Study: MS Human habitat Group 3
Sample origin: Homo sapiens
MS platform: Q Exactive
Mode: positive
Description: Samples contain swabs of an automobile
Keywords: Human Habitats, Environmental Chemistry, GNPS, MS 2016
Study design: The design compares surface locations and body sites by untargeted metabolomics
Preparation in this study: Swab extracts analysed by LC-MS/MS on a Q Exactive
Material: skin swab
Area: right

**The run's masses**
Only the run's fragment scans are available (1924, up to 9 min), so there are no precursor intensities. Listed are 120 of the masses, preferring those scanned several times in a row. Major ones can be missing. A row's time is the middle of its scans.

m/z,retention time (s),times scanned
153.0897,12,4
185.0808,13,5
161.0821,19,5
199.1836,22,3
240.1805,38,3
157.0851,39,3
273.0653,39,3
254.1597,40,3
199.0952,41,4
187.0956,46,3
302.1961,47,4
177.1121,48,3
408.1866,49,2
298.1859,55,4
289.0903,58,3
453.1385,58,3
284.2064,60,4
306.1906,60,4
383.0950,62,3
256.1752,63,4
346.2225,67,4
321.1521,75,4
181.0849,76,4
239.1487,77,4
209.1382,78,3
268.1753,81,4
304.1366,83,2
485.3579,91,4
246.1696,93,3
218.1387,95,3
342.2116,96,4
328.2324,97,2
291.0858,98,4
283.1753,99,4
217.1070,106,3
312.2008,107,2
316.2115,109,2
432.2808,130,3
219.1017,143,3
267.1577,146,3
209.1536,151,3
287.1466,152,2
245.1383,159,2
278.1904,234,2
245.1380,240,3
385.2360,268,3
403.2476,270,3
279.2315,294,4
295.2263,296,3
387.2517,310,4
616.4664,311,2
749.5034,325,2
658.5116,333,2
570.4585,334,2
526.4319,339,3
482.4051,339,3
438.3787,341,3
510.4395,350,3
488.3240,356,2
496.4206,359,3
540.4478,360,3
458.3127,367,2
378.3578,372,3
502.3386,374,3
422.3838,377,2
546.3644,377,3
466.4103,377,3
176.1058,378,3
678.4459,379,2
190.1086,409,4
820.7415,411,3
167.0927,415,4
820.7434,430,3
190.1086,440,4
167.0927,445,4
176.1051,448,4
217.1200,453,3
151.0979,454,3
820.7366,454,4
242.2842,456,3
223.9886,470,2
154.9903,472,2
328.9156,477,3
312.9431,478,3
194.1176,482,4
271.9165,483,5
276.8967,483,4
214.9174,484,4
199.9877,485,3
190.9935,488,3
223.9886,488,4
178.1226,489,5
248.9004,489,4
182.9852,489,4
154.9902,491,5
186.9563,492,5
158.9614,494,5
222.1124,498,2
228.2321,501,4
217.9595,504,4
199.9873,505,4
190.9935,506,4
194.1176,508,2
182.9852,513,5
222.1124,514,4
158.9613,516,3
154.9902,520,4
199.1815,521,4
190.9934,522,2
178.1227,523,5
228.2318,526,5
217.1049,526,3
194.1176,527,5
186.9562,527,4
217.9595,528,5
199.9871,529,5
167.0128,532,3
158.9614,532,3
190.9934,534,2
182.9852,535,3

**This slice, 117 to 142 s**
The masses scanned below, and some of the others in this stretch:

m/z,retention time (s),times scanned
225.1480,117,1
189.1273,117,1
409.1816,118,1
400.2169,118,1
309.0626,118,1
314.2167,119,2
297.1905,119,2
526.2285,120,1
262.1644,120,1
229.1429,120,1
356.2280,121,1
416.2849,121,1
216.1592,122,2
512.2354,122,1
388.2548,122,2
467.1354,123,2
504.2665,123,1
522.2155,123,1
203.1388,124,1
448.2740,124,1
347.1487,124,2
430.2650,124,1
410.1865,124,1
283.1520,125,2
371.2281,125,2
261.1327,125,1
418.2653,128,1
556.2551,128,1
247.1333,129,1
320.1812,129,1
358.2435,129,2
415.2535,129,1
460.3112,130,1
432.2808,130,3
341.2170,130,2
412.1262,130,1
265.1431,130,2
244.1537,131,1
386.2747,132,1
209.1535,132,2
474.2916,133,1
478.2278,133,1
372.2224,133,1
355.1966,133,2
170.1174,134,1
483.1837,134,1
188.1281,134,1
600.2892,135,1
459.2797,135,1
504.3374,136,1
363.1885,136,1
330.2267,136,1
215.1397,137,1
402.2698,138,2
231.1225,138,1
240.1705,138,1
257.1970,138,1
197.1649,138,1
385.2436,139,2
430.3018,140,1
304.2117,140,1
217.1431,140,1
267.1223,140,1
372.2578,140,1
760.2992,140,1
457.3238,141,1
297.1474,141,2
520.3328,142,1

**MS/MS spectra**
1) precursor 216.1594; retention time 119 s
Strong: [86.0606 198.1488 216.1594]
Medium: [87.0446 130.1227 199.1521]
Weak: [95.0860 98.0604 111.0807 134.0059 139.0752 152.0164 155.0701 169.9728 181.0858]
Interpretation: Composition C11H22NO3+; not identified further.
Fragment ions:
216.1594 C11H22NO3+ (precursor)
198.1488 C11H20NO2+ loss of H2O
130.1227 C7H16NO+ loss of C4H6O2
111.0807 C7H11O+ loss of C4H11NO2
98.0604 C5H8NO+ loss of C6H14O2
95.0860 C7H11+ loss of C4H11NO3
87.0446 C4H7O2+ loss of C7H15NO
86.0606 C4H8NO+ loss of C7H14O2

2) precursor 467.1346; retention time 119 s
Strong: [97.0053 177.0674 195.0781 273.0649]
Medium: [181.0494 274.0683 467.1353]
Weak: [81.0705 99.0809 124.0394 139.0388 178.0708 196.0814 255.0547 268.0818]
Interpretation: Small ions: 99.0809 C6H11O+, 81.0705 C6H9+. No formula scored well. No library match.

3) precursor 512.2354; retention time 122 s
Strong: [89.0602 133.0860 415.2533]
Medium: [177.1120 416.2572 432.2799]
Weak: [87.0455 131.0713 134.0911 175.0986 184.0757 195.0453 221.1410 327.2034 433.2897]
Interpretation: [M+NH4]+ of C18H38O13S, probably O=S(=O)(O)OCCOCCOCCOCCOCCOCCOCCOCCOCCO. Class: Organic sulfuric acids and derivatives.
Ranked candidates for C18H38O13S [M+NH4]+:
O=S(=O)(O)OCCOCCOCCOCCOCCOCCOCCOCCOCCO: 0.71
other: 0.29
Fragment ions:
415.2533 C18H39O10+ (*OCCOCCOCCOCCOCCOCCOCCOCCOCCO)
195.0453 C13H7O2+
184.0757 C12H10NO+
89.0602 C4H9O2+ (*CCOCCO)

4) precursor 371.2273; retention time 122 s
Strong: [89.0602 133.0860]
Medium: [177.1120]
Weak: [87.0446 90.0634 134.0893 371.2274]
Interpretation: Composition C16H35O9+; not identified further. Class: Organooxygen compounds.
Fragment ions:
371.2274 C16H35O9+ (precursor)
89.0602 C4H9O2+

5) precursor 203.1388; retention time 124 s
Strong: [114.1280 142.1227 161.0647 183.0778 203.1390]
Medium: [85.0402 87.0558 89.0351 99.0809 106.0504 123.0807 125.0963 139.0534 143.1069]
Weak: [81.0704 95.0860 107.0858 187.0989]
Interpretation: Composition C9H19N2O3+; not identified further.
Fragment ions:
203.1390 C9H19N2O3+ (precursor)
143.1069 C8H15O2+ loss of CH4N2O
142.1227 C8H16NO+ loss of CH3NO2
125.0963 C8H13O+ loss of CH6N2O2
123.0807 C8H11O+
114.1280 C7H16N+ loss of C2H3NO3
107.0858 C8H11+
106.0504 C3H8NO3+ loss of C6H11N
99.0809 C6H11O+ loss of C3H8N2O2
95.0860 C7H11+ loss of C2H8N2O3
89.0351 C2H5N2O2+ loss of C7H14O
87.0558 C3H7N2O+ loss of C6H12O2
85.0402 C3H5N2O+ loss of C6H14O2
81.0704 C6H9+ loss of C3H10N2O3

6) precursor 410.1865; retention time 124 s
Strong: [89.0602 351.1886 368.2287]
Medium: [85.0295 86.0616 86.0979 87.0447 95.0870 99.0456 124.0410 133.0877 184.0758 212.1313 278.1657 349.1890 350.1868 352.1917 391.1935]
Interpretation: Small ions: 89.0602 C4H9O2+, 87.0447 C4H7O2+. No formula scored well. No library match.

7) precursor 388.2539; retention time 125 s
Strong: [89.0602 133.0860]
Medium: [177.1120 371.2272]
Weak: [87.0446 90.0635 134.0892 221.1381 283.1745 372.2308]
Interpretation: C16H34O9, seen as [M+NH4]+; assigned to Octaethylene glycol, OCCOCCOCCOCCOCCOCCOCCOCCO. Class: Organooxygen compounds.
Ranked candidates for C16H34O9 [M+NH4]+:
Octaethylene glycol, OCCOCCOCCOCCOCCOCCOCCOCCO: 0.90
other: 0.10
Fragment ions:
371.2272 C16H35O9+ loss of NH3
89.0602 C4H9O2+ (*CCOCCO)
87.0446 C4H7O2+

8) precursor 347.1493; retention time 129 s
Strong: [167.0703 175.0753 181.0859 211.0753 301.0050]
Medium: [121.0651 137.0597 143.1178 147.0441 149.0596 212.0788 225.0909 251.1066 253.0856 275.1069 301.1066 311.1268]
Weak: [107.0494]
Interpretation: Likely formula C19H22O6 ([M+H]+, ion C19H23O6+).
Fragment ions:
311.1268 C19H19O4+ loss of 2 H2O
301.1066 C17H17O5+ loss of C2H6O
275.1069 C19H15O2+
253.0856 C16H13O3+
251.1066 C17H15O2+
225.0909 C15H13O2+ loss of C4H10O4
211.0753 C14H11O2+ loss of C5H12O4
181.0859 C10H13O3+ loss of C9H10O3
175.0753 C11H11O2+ loss of C8H12O4
167.0703 C9H11O3+ loss of C10H12O3
149.0596 C9H9O2+ loss of C10H14O4
147.0441 C9H7O2+
137.0597 C8H9O2+
121.0651 C8H9O+
107.0494 C7H7O+

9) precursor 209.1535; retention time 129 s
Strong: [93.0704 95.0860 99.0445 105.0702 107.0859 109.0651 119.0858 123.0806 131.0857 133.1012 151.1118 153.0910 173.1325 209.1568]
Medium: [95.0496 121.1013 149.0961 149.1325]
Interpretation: Likely formula C13H20O2 ([M+H]+, ion C13H21O2+).
Ranked candidates for C13H20O2 [M+H]+:
CC(=O)C=CC12OC1(C)CCCC2(C)C: 0.09
CC(=O)C=CC1C(C)=CC(O)CC1(C)C: 0.03
other: 0.88
Fragment ions:
173.1325 C13H17+ loss of 2 H2O
153.0910 C9H13O2+ loss of C4H8
151.1118 C10H15O+ loss of C3H6O
149.1325 C11H17+ loss of C2H4O2
149.0961 C10H13O+ loss of C3H8O
131.0857 C10H11+
123.0806 C8H11O+ loss of C5H10O
121.1013 C9H13+ loss of C4H8O2
119.0858 C9H11+ loss of C4H10O2
109.0651 C7H9O+ loss of C6H12O
107.0859 C8H11+ loss of C5H10O2
105.0702 C8H9+ loss of C5H12O2
99.0445 C5H7O2+ loss of C8H14
95.0860 C7H11+ loss of C6H10O2
95.0496 C6H7O+ loss of C7H14O
93.0704 C7H9+ loss of C6H12O2

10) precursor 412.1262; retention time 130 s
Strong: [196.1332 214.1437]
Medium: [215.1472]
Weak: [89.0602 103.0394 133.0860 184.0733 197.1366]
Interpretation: Small ions: 89.0602 C4H9O2+. Ranked ion formulas (unconfirmed): C15H26NO10S+ 0.31. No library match.

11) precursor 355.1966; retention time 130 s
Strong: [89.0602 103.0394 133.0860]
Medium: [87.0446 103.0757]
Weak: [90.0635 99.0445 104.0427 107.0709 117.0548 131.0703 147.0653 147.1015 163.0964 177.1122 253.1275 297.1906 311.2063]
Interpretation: Likely formula C15H30O9 ([M+H]+, ion C15H31O9+).
Fragment ions:
297.1906 C13H29O7+ loss of C2H2O2
147.1015 C7H15O3+
147.0653 C6H11O4+
131.0703 C6H11O3+
117.0548 C5H9O3+
103.0757 C5H11O2+
103.0394 C4H7O3+
89.0602 C4H9O2+
87.0446 C4H7O2+

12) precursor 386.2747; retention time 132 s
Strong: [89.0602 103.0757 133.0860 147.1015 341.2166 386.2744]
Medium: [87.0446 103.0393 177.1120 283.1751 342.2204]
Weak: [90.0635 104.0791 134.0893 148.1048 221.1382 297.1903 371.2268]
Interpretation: Ion formula probably C17H40NO8+.
Fragment ions:
386.2744 C17H40NO8+ (precursor)
341.2166 C15H33O8+ loss of C2H7N
297.1903 C13H29O7+ loss of C4H11NO
283.1751 C12H27O7+ loss of C5H13NO
147.1015 C7H15O3+
103.0757 C5H11O2+
103.0393 C4H7O3+
89.0602 C4H9O2+
87.0446 C4H7O2+

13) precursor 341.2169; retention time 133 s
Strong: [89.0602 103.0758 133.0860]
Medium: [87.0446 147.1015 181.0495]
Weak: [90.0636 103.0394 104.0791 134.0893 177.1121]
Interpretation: [M+H]+ of C15H32O8; best candidate, uncertain: COCCOCCOCCOCCOCCOCCOCCO. Class: Organooxygen compounds.
Ranked candidates for C15H32O8 [M+H]+:
COCCOCCOCCOCCOCCOCCOCCO: 0.69
other: 0.31
Fragment ions:
147.1015 C7H15O3+ loss of C8H18O5
103.0758 C5H11O2+
103.0394 C4H7O3+
89.0602 C4H9O2+
87.0446 C4H7O2+

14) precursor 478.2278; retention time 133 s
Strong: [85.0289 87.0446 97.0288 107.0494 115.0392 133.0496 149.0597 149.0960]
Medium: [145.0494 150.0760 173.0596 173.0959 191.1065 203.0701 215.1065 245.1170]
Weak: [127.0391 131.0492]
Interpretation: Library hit: CC(CCc1ccc(O)cc1)OC1OC(COC2OCC(O)(CO)C2O)C(O)C(O)C1O; C21H32O11; [M+NH4]+. Stereochemistry is not determined. (Fatty Acyls).
Fragment ions:
245.1170 C15H17O3+
215.1065 C14H15O2+
203.0701 C12H11O3+
191.1065 C12H15O2+
173.0959 C12H13O+
173.0596 C11H9O2+
150.0760 C5H12NO4+
149.0960 C10H13O+
149.0597 C9H9O2+
145.0494 C6H9O4+
133.0496 C5H9O4+
131.0492 C9H7O+
127.0391 C6H7O3+
115.0392 C5H7O3+
107.0494 C7H7O+
97.0288 C5H5O2+
87.0446 C4H7O2+
85.0289 C4H5O2+

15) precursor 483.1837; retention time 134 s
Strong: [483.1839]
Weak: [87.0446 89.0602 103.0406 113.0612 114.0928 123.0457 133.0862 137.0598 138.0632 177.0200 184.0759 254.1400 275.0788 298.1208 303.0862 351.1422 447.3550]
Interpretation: Elutes with scan 14, and the two masses fit one molecule, C21H32O11, as [M+NH4]+ there and [M+Na]+ here. The ion is then C21H32NaO11+.
Fragment ions:
483.1839 C21H32NaO11+ (precursor)
351.1422 C16H24NaO7+ loss of C5H8O4
298.1208 C18H18O4+•
137.0598 C8H9O2+
89.0602 C4H9O2+
87.0446 C4H7O2+

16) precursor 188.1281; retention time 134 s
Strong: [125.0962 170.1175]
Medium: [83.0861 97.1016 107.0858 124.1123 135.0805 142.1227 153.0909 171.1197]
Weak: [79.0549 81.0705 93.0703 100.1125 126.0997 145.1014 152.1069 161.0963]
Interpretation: [M+H]+ of C9H17NO3; best candidate, uncertain: 9-amino-9-oxononanoic acid, NC(=O)CCCCCCCC(=O)O.
Ranked candidates for C9H17NO3 [M+H]+:
9-amino-9-oxononanoic acid, NC(=O)CCCCCCCC(=O)O: 0.52
8-amino-7-oxononanoic acid, CC(N)C(=O)CCCCCC(=O)O: 0.07
8-amino-2-methyl-8-oxooctanoic acid, CC(CCCCCC(N)=O)C(=O)O: 0.05
other: 0.36
Fragment ions:
170.1175 C9H16NO2+ loss of H2O
153.0909 C9H13O2+ loss of H2O + NH3
152.1069 C9H14NO+ loss of 2 H2O
142.1227 C8H16NO+ loss of CH2O2
135.0805 C9H11O+ loss of 2 H2O + NH3
125.0962 C8H13O+ loss of CH5NO2
124.1123 C8H14N+ loss of CH2O2 + H2O
107.0858 C8H11+
97.1016 C7H13+ loss of C2H5NO3
93.0703 C7H9+
83.0861 C6H11+ loss of C3H7NO3
79.0549 C6H7+

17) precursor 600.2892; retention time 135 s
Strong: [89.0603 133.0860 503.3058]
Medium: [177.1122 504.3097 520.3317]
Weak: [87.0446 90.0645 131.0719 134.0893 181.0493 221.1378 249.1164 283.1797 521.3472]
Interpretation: [M+NH4]+ of C22H46O15S; best candidate, uncertain: O=S(=O)(O)OCCOCCOCCOCCOCCOCCOCCOCCOCCOCCOCCO.
Ranked candidates for C22H46O15S [M+NH4]+:
O=S(=O)(O)OCCOCCOCCOCCOCCOCCOCCOCCOCCOCCOCCO: 0.66
other: 0.34
Fragment ions:
503.3058 C22H47O12+ loss of H3NO3S
249.1164 C11H21O4S+
221.1378 C10H21O5+
181.0493 C9H9O4+
89.0603 C4H9O2+
87.0446 C4H7O2+

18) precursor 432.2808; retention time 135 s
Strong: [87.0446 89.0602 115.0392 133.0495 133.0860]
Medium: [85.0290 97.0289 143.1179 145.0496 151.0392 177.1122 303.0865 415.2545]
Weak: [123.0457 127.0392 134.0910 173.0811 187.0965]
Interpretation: Ion formula probably C18H42NO10+.
Fragment ions:
415.2545 C18H39O10+ loss of NH3
187.0965 C9H15O4+
173.0811 C8H13O4+
151.0392 C8H7O3+
145.0496 C6H9O4+
133.0495 C5H9O4+
127.0392 C6H7O3+
115.0392 C5H7O3+
97.0289 C5H5O2+
89.0602 C4H9O2+
87.0446 C4H7O2+
85.0290 C4H5O2+

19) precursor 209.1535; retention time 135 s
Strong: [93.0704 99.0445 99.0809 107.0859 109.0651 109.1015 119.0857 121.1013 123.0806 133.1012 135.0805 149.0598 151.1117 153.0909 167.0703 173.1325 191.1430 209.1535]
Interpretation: The ion is best explained as C13H21O2+.
Fragment ions:
209.1535 C13H21O2+ (precursor)
191.1430 C13H19O+ loss of H2O
173.1325 C13H17+ loss of 2 H2O
153.0909 C9H13O2+ loss of C4H8
151.1117 C10H15O+ loss of C3H6O
135.0805 C9H11O+ loss of C4H10O
123.0806 C8H11O+ loss of C5H10O
121.1013 C9H13+ loss of C4H8O2
119.0857 C9H11+ loss of C4H10O2
109.1015 C8H13+ loss of C5H8O2
109.0651 C7H9O+ loss of C6H12O
107.0859 C8H11+ loss of C5H10O2
99.0809 C6H11O+ loss of C7H10O
99.0445 C5H7O2+ loss of C8H14
93.0704 C7H9+ loss of C6H12O2

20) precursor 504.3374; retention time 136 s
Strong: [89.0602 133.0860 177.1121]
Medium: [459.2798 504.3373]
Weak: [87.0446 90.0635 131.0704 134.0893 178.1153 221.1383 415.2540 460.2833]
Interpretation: [M+NH4]+ of C22H46O11; best candidate, uncertain: CCOCCOCCOCCOCCOCCOCCOCCOCCOCCOCCO.
Ranked candidates for C22H46O11 [M+NH4]+:
CCOCCOCCOCCOCCOCCOCCOCCOCCOCCOCCO: 0.64
OCCOCCOCCOCCOCCCCOCCOCCOCCOCCOCCO: 0.03
other: 0.33
Fragment ions:
504.3373 C22H50NO11+ (precursor)
459.2798 C20H43O11+ loss of C2H7N
221.1383 C10H21O5+
89.0602 C4H9O2+
87.0446 C4H7O2+

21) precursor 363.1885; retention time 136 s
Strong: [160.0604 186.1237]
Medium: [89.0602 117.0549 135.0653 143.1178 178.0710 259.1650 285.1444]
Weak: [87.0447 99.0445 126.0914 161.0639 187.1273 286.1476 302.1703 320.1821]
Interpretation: Small ions: 117.0549 C5H9O3+, 89.0602 C4H9O2+. No formula scored well. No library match.

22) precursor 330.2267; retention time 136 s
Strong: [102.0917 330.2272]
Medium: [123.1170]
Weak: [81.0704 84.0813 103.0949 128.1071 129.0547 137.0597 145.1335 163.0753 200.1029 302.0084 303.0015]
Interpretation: Likely formula C17H31NO5 ([M+H]+, ion C17H32NO5+). Class: Fatty Acyls.
Ranked candidates for C17H31NO5 [M+H]+:
CCOC(=O)CCC(=O)OC1CC(C)(C)N(CCO)C(C)(C)C1 (in silico): 0.20
CCOC(=O)CCC(=O)OC(C)N1C(C)(C)CC(O)CC1(C)C: 0.03
other: 0.77
Fragment ions:
330.2272 C17H32NO5+ (precursor)
163.0753 C10H11O2+
129.0547 C6H9O3+
128.1071 C7H14NO+
123.1170 C9H15+
102.0917 C5H12NO+
81.0704 C6H9+

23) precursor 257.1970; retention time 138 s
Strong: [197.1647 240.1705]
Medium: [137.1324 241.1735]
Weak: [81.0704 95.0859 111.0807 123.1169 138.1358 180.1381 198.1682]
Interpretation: [M+H]+ of C12H24N4O2; best candidate, uncertain: [3-[(carbamoylamino)methyl]-3,5,5-trimethylcyclohexyl]urea, CC1(C)CC(NC(N)=O)CC(C)(CNC(N)=O)C1.
Ranked candidates for C12H24N4O2 [M+H]+:
[3-[(carbamoylamino)methyl]-3,5,5-trimethylcyclohexyl]urea, CC1(C)CC(NC(N)=O)CC(C)(CNC(N)=O)C1: 0.67
other: 0.33
Fragment ions:
240.1705 C12H22N3O2+ loss of NH3
197.1647 C11H21N2O+ loss of CH4N2O
180.1381 C11H18NO+ loss of CH7N3O
137.1324 C10H17+ loss of C2H8N4O2
123.1169 C9H15+ loss of C3H10N4O2
95.0859 C7H11+ loss of C5H14N4O2
81.0704 C6H9+ loss of C6H16N4O2

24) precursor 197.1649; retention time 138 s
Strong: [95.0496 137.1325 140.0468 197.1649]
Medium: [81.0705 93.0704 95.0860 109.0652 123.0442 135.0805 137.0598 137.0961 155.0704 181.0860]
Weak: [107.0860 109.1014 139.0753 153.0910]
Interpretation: Ion formula probably C11H21N2O+. The call may need more than this one scan.

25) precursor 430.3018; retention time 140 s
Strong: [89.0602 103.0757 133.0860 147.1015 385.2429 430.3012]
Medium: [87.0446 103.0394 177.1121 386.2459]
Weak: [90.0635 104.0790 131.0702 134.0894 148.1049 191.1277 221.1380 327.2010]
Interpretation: Small ions: 103.0757 C5H11O2+, 103.0394 C4H7O3+, 89.0602 C4H9O2+, 87.0446 C4H7O2+. No formula scored well. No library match.

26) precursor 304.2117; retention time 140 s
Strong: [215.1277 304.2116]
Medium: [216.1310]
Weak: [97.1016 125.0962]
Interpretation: Likely formula C15H30NO5 ([M]+, ion C15H30NO5+).
Ranked candidates for C15H30NO5 [M]+:
C[N+](C)(CCO)CCOC(=O)CCCCCCCC(=O)O (in silico): 0.18
other: 0.82
Fragment ions:
304.2116 C15H30NO5+ (precursor)
215.1277 C11H19O4+ loss of C4H11NO
125.0962 C8H13O+ loss of C7H17NO4
97.1016 C7H13+

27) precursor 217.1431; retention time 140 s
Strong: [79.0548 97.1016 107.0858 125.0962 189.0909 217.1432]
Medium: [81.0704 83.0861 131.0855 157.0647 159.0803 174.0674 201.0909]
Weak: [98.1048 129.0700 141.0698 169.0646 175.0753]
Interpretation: Likely formula C11H20O4 ([M+H]+, ion C11H21O4+).
Fragment ions:
217.1432 C11H21O4+ (precursor)
131.0855 C10H11+
129.0700 C10H9+
125.0962 C8H13O+ loss of C3H8O3
107.0858 C8H11+
97.1016 C7H13+ loss of C4H8O4
83.0861 C6H11+ loss of C5H10O4
81.0704 C6H9+ loss of C5H12O4
79.0548 C6H7+

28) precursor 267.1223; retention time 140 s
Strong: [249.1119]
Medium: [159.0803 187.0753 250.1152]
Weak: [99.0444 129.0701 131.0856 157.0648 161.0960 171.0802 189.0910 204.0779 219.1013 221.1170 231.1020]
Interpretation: Likely formula C14H18O5 ([M+H]+, ion C14H19O5+).
Fragment ions:
249.1119 C14H17O4+ loss of H2O
231.1020 C14H15O3+ loss of 2 H2O
219.1013 C13H15O3+ loss of CH4O2
189.0910 C12H13O2+ loss of C2H6O3
187.0753 C12H11O2+
161.0960 C11H13O+ loss of C3H6O4
159.0803 C11H11O+ loss of C3H8O4
131.0856 C10H11+ loss of C4H8O5
129.0701 C10H9+ loss of C4H10O5

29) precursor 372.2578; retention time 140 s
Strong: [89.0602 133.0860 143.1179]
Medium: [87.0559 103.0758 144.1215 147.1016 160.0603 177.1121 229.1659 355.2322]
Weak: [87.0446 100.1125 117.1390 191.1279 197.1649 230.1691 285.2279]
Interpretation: Likely formula C16H34O8 ([M+NH4]+, ion C16H38NO8+). Class: Organooxygen compounds.
Fragment ions:
355.2322 C16H35O8+ loss of NH3
191.1279 C9H19O4+
160.0603 C6H10NO4+
147.1016 C7H15O3+
103.0758 C5H11O2+
89.0602 C4H9O2+
87.0446 C4H7O2+

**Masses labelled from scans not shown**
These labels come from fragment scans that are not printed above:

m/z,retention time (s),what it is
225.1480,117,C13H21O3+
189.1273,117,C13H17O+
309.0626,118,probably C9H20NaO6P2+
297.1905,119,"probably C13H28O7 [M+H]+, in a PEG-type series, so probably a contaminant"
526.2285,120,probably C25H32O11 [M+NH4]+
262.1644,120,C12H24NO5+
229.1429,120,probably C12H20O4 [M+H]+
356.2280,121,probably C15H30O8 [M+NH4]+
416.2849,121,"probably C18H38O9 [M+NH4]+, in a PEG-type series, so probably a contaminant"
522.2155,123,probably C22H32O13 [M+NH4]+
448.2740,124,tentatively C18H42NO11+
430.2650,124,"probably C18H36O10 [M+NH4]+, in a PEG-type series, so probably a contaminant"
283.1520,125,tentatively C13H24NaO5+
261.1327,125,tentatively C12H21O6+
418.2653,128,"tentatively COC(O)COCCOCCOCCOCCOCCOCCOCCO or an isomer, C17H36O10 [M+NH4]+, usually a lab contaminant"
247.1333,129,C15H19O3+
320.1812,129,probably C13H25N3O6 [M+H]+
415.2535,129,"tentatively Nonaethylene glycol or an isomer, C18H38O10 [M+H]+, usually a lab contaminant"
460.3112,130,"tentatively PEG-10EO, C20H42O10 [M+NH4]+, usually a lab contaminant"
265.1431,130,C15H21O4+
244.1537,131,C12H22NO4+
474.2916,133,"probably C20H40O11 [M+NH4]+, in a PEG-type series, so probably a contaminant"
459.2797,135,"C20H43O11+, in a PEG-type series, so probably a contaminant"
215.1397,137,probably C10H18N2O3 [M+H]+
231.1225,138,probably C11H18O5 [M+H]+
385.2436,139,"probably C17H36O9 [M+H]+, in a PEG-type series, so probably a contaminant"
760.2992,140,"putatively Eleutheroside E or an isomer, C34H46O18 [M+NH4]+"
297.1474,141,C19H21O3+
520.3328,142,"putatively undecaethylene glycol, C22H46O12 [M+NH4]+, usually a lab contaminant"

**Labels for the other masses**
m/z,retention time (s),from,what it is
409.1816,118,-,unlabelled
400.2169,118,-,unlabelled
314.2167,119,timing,"probably [M+NH4]+ of the molecule that gives 297.1905 (C13H28O7), in a PEG-type series, so probably a contaminant"
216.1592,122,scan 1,C11H22NO3+
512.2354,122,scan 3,"likely O=S(=O)(O)OCCOCCOCCOCCOCCOCCOCCOCCOCCO, C18H38O13S [M+NH4]+, usually a lab contaminant"
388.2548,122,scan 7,"Octaethylene glycol, C16H34O9 [M+NH4]+, usually a lab contaminant"
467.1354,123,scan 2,unlabelled
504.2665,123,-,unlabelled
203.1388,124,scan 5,C9H19N2O3+
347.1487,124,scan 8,probably C19H22O6 [M+H]+
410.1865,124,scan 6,unlabelled
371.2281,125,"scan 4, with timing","probably [M+H]+ of the molecule that gives 388.2548 (Octaethylene glycol), usually a lab contaminant"
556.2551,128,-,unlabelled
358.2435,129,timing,"probably [M+NH4]+ of the molecule that gives 341.2170 (tentatively COCCOCCOCCOCCOCCOCCOCCO), usually a lab contaminant"
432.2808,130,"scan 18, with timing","probably [M+NH4]+ of the molecule that gives 415.2535 (tentatively Nonaethylene glycol or an isomer), usually a lab contaminant"
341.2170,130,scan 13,"tentatively COCCOCCOCCOCCOCCOCCOCCO, C15H32O8 [M+H]+, usually a lab contaminant"
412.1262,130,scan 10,unlabelled
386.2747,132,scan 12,"tentatively C17H40NO8+, in a PEG-type series, so probably a contaminant"
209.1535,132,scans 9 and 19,probably C13H20O2 [M+H]+
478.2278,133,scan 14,"putatively CC(CCc1ccc(O)cc1)OC1OC(COC2OCC(O)(CO)C2O)C(O)C(O)C1O or an isomer, C21H32O11 [M+NH4]+"
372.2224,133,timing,probably [M+NH4]+ of the molecule that gives 355.1966 (C15H30O9)
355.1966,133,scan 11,probably C15H30O9 [M+H]+
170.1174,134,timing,probably [M+H-H2O]+ of the molecule that gives 188.1281 (tentatively 9-amino-9-oxononanoic acid)
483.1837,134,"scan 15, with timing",probably [M+Na]+ of the molecule that gives 478.2278 (C21H32O11)
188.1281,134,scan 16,"tentatively 9-amino-9-oxononanoic acid, C9H17NO3 [M+H]+"
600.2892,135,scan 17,"tentatively O=S(=O)(O)OCCOCCOCCOCCOCCOCCOCCOCCOCCOCCOCCO, C22H46O15S [M+NH4]+, usually a lab contaminant"
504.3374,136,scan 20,"tentatively CCOCCOCCOCCOCCOCCOCCOCCOCCOCCOCCO, C22H46O11 [M+NH4]+, usually a lab contaminant"
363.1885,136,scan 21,unlabelled
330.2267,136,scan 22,probably C17H31NO5 [M+H]+
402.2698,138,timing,"probably [M+NH4]+ of the molecule that gives 385.2436 (C17H36O9), in a PEG-type series, so probably a contaminant"
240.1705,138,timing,probably [M+H-NH3]+ of the molecule that gives 257.1970 (C12H24N4O2)
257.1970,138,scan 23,"tentatively [3-[(carbamoylamino)methyl]-3,5,5-trimethylcyclohexyl]urea, C12H24N4O2 [M+H]+"
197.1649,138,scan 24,tentatively C11H21N2O+
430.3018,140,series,"likely a PEG-type polymer or detergent, in a series 44.026 Da apart in neutral mass"
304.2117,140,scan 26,probably C15H30NO5 [M]+
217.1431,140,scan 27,probably C11H20O4 [M+H]+
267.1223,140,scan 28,probably C14H18O5 [M+H]+
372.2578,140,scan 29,probably C16H34O8 [M+NH4]+
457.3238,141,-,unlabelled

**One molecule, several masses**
- At 119 s, 2 masses probably come from one molecule, C13H28O7, in a PEG-type series, so probably a contaminant: 297.1905 [M+H]+ and 314.2167 [M+NH4]+.
- At 122 s, 2 masses probably come from one molecule, Octaethylene glycol (C16H34O9), usually a lab contaminant: 388.2548 [M+NH4]+ and 371.2281 [M+H]+.
- At 129 s, 2 masses probably come from one molecule, tentatively Nonaethylene glycol or an isomer (C18H38O10), usually a lab contaminant: 415.2535 [M+H]+ and 432.2808 [M+NH4]+.
- At 130 s, 2 masses probably come from one molecule, tentatively COCCOCCOCCOCCOCCOCCOCCO (C15H32O8), usually a lab contaminant: 341.2170 [M+H]+ and 358.2435 [M+NH4]+.
- At 133 s, 2 masses probably come from one molecule, putatively CC(CCc1ccc(O)cc1)OC1OC(COC2OCC(O)(CO)C2O)C(O)C(O)C1O or an isomer (C21H32O11): 478.2278 [M+NH4]+ and 483.1837 [M+Na]+.
- At 133 s, 2 masses probably come from one molecule, C15H30O9: 355.1966 [M+H]+ and 372.2224 [M+NH4]+.
- At 134 s, 2 masses probably come from one molecule, tentatively 9-amino-9-oxononanoic acid (C9H17NO3): 188.1281 [M+H]+ and 170.1174 [M+H-H2O]+.
- At 138 s, 2 masses probably come from one molecule, tentatively [3-[(carbamoylamino)methyl]-3,5,5-trimethylcyclohexyl]urea (C12H24N4O2): 257.1970 [M+H]+ and 240.1705 [M+H-NH3]+.
- At 139 s, 2 masses probably come from one molecule, C17H36O9, in a PEG-type series, so probably a contaminant: 385.2436 [M+H]+ and 402.2698 [M+NH4]+.